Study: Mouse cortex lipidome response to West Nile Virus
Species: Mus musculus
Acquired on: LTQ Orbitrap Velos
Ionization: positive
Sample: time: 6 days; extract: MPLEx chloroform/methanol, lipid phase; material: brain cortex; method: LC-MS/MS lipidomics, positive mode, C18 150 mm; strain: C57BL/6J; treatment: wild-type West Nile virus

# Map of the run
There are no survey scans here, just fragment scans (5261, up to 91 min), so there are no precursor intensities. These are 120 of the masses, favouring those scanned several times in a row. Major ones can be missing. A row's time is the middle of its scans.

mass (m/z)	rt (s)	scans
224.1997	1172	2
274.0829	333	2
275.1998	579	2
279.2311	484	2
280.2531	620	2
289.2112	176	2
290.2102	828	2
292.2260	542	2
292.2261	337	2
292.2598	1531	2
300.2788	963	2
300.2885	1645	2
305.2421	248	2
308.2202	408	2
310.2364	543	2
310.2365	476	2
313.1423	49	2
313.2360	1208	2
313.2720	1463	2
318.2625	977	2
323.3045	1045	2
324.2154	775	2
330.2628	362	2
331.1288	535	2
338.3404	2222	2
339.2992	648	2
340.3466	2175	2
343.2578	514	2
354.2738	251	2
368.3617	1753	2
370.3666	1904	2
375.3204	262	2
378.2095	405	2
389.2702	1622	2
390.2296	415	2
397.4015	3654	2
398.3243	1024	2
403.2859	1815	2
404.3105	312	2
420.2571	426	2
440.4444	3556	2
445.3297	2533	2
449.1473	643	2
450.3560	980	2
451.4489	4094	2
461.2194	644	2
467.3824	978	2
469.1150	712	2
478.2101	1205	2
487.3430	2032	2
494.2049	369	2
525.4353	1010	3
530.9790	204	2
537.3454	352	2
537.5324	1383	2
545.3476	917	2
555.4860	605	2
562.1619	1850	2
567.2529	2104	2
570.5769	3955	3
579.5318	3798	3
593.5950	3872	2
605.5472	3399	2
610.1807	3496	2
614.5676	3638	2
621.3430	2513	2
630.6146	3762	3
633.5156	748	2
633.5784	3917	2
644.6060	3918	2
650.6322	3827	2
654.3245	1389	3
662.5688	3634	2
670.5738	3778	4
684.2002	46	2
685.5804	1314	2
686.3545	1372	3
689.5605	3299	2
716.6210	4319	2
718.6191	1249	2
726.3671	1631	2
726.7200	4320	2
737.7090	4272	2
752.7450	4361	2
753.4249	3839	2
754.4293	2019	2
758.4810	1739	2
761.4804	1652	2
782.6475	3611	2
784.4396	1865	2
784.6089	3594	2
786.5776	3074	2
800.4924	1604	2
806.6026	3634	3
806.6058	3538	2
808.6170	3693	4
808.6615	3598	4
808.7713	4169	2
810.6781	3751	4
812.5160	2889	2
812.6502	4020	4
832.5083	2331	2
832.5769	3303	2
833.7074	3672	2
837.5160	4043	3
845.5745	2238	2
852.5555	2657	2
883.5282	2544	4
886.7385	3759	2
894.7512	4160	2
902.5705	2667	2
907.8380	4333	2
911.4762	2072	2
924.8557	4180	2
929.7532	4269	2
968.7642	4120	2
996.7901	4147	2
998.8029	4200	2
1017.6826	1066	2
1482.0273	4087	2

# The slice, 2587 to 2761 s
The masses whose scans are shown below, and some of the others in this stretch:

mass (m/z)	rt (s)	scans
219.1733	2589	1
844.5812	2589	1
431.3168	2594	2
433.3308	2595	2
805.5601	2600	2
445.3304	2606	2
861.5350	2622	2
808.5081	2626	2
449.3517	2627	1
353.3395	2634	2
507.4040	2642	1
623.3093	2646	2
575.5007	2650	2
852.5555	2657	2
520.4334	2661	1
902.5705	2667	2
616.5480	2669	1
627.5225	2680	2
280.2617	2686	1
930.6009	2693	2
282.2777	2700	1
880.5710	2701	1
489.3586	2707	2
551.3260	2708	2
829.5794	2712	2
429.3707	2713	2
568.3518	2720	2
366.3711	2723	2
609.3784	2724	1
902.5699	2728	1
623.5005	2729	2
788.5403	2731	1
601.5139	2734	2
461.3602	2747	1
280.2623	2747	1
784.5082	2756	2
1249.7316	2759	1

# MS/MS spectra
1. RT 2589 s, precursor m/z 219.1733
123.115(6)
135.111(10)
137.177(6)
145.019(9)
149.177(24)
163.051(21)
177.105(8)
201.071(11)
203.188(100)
Best ion formula, uncertain: C15H23O+. Some main peaks are unassigned, so the spectrum may be mixed.

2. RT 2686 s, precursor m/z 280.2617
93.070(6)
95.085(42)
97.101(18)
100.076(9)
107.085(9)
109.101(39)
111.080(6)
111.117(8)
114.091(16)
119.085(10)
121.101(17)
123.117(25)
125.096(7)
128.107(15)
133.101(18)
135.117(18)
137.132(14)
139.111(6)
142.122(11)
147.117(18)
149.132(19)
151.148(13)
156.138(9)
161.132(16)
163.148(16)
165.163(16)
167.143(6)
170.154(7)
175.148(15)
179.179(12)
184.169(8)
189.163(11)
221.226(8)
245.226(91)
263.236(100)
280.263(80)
Likely formula C18H33NO ([M+H]+, ion C18H34NO+).
Peak assignments: 93.070 C7H9+; 95.085 C7H11+; 97.101 C7H13+; 100.076 C5H10NO+; 107.085 C8H11+; 109.101 C8H13+; 111.080 C7H11O+; 111.117 C8H15+; 114.091 C6H12NO+; 119.085 C9H11+; 121.101 C9H13+; 123.117 C9H15+; 125.096 C8H13O+; 128.107 C7H14NO+; 133.101 C10H13+; 135.117 C10H15+; 137.132 C10H17+; 139.111 C9H15O+; 142.122 C8H16NO+; 147.117 C11H15+; 149.132 C11H17+; 151.148 C11H19+; 156.138 C9H18NO+; 163.148 C12H19+; 165.163 C12H21+; 167.143 C11H19O+; 170.154 C10H20NO+; 179.179 C13H23+; 184.169 C11H22NO+; 221.226 C16H29+; 245.226 C18H29+; 263.236 C18H31O+; 280.263 C18H34NO+ (precursor)

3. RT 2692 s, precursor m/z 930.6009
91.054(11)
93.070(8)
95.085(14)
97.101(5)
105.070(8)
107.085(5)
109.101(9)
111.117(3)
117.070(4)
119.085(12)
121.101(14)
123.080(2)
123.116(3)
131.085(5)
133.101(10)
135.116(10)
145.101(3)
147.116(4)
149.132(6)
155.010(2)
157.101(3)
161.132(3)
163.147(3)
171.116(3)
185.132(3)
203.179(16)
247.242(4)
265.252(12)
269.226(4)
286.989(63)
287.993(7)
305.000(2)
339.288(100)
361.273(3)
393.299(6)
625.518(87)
Tentatively the lipid PI 40:5 (C49H85O13P, [M+NH4]+).
Peak assignments: 91.054 C7H7+; 93.070 C7H9+; 95.085 C7H11+; 97.101 C7H13+; 105.070 C8H9+; 107.085 C8H11+; 109.101 C8H13+; 119.085 C9H11+; 121.101 C9H13+; 131.085 C10H11+; 133.101 C10H13+; 135.116 C10H15+; 149.132 C11H17+; 203.179 C15H23+; 247.242 C18H31+; 265.252 C18H33O+; 269.226 C20H29+; 339.288 C21H39O3+; 393.299 C24H41O4+

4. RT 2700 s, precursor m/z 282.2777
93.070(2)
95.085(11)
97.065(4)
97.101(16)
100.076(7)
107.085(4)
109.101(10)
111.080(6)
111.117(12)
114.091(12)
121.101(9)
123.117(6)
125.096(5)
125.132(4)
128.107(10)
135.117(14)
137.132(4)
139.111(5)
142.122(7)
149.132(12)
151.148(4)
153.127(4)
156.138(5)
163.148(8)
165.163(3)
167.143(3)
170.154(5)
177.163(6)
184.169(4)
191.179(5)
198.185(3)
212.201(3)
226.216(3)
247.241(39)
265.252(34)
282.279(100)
Tentatively the lipid FA 18:1 amide (C18H35NO, [M+H]+).
Peak assignments: 93.070 C7H9+; 95.085 C7H11+; 97.065 C6H9O+; 97.101 C7H13+; 100.076 C5H10NO+; 107.085 C8H11+; 109.101 C8H13+; 111.080 C7H11O+; 111.117 C8H15+; 114.091 C6H12NO+; 121.101 C9H13+; 123.117 C9H15+; 125.096 C8H13O+; 125.132 C9H17+; 128.107 C7H14NO+; 135.117 C10H15+; 137.132 C10H17+; 139.111 C9H15O+; 142.122 C8H16NO+; 149.132 C11H17+; 151.148 C11H19+; 153.127 C10H17O+; 156.138 C9H18NO+; 165.163 C12H21+; 167.143 C11H19O+; 170.154 C10H20NO+; 184.169 C11H22NO+; 198.185 C12H24NO+; 212.201 C13H26NO+; 226.216 C14H28NO+; 247.241 C18H31+; 265.252 C18H33O+; 282.279 C18H36NO+ (precursor)

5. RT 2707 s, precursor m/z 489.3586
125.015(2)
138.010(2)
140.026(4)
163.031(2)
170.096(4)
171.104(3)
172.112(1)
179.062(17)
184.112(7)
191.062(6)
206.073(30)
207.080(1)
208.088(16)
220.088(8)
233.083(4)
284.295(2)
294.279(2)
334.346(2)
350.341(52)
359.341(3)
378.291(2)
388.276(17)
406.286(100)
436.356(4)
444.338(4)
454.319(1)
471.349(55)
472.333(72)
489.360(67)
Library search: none. Tentative formulas, best first: C30H50ClN2O+ 0.14. Precursor loses NH3 to 472.333, H2O to 471.349.

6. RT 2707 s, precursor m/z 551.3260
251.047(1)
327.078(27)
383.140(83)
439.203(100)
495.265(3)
[M+H]+ of C34H47O4P; best candidate, uncertain: bis(2,4-ditert-butylphenyl) phenyl phosphate, CC(C)(C)c1ccc(OP(=O)(Oc2ccccc2)Oc2ccc(C(C)(C)C)cc2C(C)(C)C)c(C(C)(C)C)c1.
Chance of each structure for C34H47O4P [M+H]+: 54% bis(2,4-ditert-butylphenyl) phenyl phosphate, CC(C)(C)c1ccc(OP(=O)(Oc2ccccc2)Oc2ccc(C(C)(C)C)cc2C(C)(C)C)c(C(C)(C)C)c1; 46% something else
Peak assignments: 327.078 C18H16O4P+; 383.140 C22H24O4P+; 439.203 C26H32O4P+

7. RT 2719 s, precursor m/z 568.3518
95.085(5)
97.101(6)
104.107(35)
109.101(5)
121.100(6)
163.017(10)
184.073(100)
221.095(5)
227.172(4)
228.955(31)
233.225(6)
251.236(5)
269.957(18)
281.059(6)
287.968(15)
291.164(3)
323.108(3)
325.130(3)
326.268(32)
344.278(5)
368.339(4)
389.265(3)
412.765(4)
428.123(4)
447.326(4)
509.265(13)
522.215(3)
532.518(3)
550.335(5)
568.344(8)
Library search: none. No formula scored well. Fragments with one fitting formula: 121.100 C9H13+, 109.101 C8H13+, 104.107 C5H14NO+, 97.101 C7H13+.

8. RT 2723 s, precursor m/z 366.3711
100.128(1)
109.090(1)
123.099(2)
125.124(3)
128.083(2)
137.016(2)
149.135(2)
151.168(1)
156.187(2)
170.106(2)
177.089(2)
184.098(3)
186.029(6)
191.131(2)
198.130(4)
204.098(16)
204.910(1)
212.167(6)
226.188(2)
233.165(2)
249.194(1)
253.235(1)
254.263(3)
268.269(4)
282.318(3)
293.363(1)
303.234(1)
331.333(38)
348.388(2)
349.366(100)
The ion is C24H48NO+. This scan alone may not settle the call. Some main peaks are unassigned, so the spectrum may be mixed.

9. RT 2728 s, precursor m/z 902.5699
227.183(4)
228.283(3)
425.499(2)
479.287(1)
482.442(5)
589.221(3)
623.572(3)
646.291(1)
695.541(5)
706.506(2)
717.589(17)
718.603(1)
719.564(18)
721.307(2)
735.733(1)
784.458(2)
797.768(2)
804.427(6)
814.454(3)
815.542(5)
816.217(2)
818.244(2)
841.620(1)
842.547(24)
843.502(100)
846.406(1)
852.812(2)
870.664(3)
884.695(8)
Best ion formula, uncertain: C47H85NO13P+. This scan alone may not settle the call.
Peak assignments: 695.541 C41H75O8+; 719.564 C40H79O10+; 815.542 C44H80O11P+; 843.502 C44H76O13P+

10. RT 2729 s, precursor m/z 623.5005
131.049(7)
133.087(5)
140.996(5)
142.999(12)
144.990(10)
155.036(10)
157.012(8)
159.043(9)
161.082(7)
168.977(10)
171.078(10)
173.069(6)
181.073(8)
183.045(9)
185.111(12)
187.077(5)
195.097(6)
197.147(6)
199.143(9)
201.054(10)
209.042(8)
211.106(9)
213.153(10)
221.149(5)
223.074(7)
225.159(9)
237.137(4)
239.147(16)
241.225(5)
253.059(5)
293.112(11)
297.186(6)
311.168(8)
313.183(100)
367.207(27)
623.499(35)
The ion is C41H67O4+. This scan alone may not settle the call.

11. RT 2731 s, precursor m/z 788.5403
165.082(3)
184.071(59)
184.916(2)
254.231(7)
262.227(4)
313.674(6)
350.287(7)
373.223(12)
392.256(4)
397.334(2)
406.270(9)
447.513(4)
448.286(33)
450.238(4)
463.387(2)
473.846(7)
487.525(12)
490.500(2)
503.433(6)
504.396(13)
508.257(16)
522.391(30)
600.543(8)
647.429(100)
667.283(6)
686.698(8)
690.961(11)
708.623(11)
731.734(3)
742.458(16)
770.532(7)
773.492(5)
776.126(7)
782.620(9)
Tentatively the lipid PS 36:2 (C42H78NO10P, [M+H]+).
Peak assignments: 373.223 C19H33O7+; 406.270 C20H41NO5P+; 487.525 C35H67+; 522.391 C27H57NO6P+; 647.429 C34H64O9P+; 770.532 C42H77NO9P+

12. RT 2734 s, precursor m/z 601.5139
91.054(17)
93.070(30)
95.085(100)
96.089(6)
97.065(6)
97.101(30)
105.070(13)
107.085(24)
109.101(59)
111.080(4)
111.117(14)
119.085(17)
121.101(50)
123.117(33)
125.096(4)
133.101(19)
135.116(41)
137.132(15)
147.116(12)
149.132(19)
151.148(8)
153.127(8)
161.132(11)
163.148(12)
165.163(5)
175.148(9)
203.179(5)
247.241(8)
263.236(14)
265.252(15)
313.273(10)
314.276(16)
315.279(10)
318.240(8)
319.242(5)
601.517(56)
Likely formula C39H70O5 ([M+H-H2O]+, ion C39H69O4+).
Peak assignments: 91.054 C7H7+; 93.070 C7H9+; 95.085 C7H11+; 97.065 C6H9O+; 97.101 C7H13+; 105.070 C8H9+; 107.085 C8H11+; 109.101 C8H13+; 111.080 C7H11O+; 111.117 C8H15+; 119.085 C9H11+; 121.101 C9H13+; 123.117 C9H15+; 125.096 C8H13O+; 133.101 C10H13+; 135.116 C10H15+; 137.132 C10H17+; 147.116 C11H15+; 149.132 C11H17+; 151.148 C11H19+; 153.127 C10H17O+; 161.132 C12H17+; 163.148 C12H19+; 165.163 C12H21+; 175.148 C13H19+; 203.179 C15H23+; 247.241 C18H31+; 263.236 C18H31O+; 265.252 C18H33O+; 313.273 C19H37O3+; 319.242 C24H31+; 601.517 C39H69O4+ (precursor)

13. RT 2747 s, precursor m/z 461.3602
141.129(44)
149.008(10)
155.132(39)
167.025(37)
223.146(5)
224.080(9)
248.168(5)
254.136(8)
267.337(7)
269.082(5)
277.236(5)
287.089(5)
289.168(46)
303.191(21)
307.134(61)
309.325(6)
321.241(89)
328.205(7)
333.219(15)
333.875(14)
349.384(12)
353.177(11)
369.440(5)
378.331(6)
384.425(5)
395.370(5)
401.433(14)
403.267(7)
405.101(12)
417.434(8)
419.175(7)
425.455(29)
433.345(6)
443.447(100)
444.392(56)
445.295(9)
Best ion formula, uncertain: C29H49O4+.

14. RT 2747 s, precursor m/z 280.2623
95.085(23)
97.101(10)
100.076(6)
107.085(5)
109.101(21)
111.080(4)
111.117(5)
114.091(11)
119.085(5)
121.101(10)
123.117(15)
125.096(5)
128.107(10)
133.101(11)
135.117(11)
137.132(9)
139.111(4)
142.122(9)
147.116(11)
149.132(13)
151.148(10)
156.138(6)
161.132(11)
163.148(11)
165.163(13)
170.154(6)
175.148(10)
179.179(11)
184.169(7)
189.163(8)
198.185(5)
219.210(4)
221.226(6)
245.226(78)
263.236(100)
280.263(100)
Tentatively the lipid FA 18:2 amide (C18H33NO, [M+H]+).
Peak assignments: 95.085 C7H11+; 97.101 C7H13+; 100.076 C5H10NO+; 107.085 C8H11+; 109.101 C8H13+; 111.080 C7H11O+; 111.117 C8H15+; 114.091 C6H12NO+; 119.085 C9H11+; 121.101 C9H13+; 123.117 C9H15+; 125.096 C8H13O+; 128.107 C7H14NO+; 133.101 C10H13+; 135.117 C10H15+; 137.132 C10H17+; 139.111 C9H15O+; 142.122 C8H16NO+; 147.116 C11H15+; 149.132 C11H17+; 151.148 C11H19+; 156.138 C9H18NO+; 163.148 C12H19+; 165.163 C12H21+; 170.154 C10H20NO+; 179.179 C13H23+; 184.169 C11H22NO+; 198.185 C12H24NO+; 219.210 C16H27+; 221.226 C16H29+; 245.226 C18H29+; 263.236 C18H31O+; 280.263 C18H34NO+ (precursor)

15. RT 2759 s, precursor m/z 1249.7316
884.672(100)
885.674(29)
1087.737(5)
Tentatively CCCCCCCCCCCCCC=CC(O)C(COC1OC(CO)C(OC2OC(CO)C(OC3OC(CO)C(O)C(O)C3NC(C)=O)C(OC3OC(CO)C(O)C(O)C3O)C2O)C(O)C1O)NC(=O)CCCCCCCCCCCCCCC or a related isomer (C60H110N2O23, [M+Na]+). This scan alone may not settle the call.

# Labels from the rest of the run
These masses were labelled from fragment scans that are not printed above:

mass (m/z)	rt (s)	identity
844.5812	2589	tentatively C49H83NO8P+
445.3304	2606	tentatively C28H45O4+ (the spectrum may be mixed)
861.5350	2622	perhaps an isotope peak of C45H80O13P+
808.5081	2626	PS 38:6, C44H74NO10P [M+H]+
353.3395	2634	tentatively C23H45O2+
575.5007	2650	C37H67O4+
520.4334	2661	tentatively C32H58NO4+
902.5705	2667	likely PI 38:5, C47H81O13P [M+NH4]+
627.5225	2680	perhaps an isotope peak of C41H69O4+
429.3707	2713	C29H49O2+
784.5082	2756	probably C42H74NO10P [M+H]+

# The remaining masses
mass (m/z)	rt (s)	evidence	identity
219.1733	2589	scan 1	tentatively C15H23O+ (the spectrum may be mixed)
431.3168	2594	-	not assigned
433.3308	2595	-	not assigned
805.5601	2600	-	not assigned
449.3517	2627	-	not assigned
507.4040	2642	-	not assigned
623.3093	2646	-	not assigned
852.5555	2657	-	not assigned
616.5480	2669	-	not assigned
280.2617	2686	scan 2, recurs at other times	probably C18H33NO [M+H]+ (perhaps background, or a peak's tail)
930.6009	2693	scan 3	tentatively PI 40:5, C49H85O13P [M+NH4]+
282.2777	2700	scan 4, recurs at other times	tentatively FA 18:1 amide, C18H35NO [M+H]+, usually a lab contaminant (perhaps background, or a peak's tail)
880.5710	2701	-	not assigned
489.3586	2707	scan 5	not assigned
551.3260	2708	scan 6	tentatively bis(2,4-ditert-butylphenyl) phenyl phosphate, C34H47O4P [M+H]+, usually a lab contaminant
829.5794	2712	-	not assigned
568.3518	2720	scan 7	not assigned
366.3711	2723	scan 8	probably C24H48NO+ (the spectrum may be mixed)
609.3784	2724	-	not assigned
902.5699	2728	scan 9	tentatively C47H85NO13P+
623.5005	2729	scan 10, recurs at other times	probably C41H67O4+ (perhaps background, or a peak's tail)
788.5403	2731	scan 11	tentatively PS 36:2, C42H78NO10P [M+H]+
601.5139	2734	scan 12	probably C39H70O5 [M+H-H2O]+
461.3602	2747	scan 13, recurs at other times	tentatively C29H49O4+ (perhaps background, or a peak's tail)
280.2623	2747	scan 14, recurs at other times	tentatively FA 18:2 amide, C18H33NO [M+H]+ (perhaps background, or a peak's tail)
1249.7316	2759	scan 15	tentatively CCCCCCCCCCCCCC=CC(O)C(COC1OC(CO)C(OC2OC(CO)C(OC3OC(CO)C(O)C(O)C3NC(C)=O)C(OC3OC(CO)C(O)C(O)C3O)C2O)C(O)C1O)NC(=O)CCCCCCCCCCCCCCC or an isomer, C60H110N2O23 [M+Na]+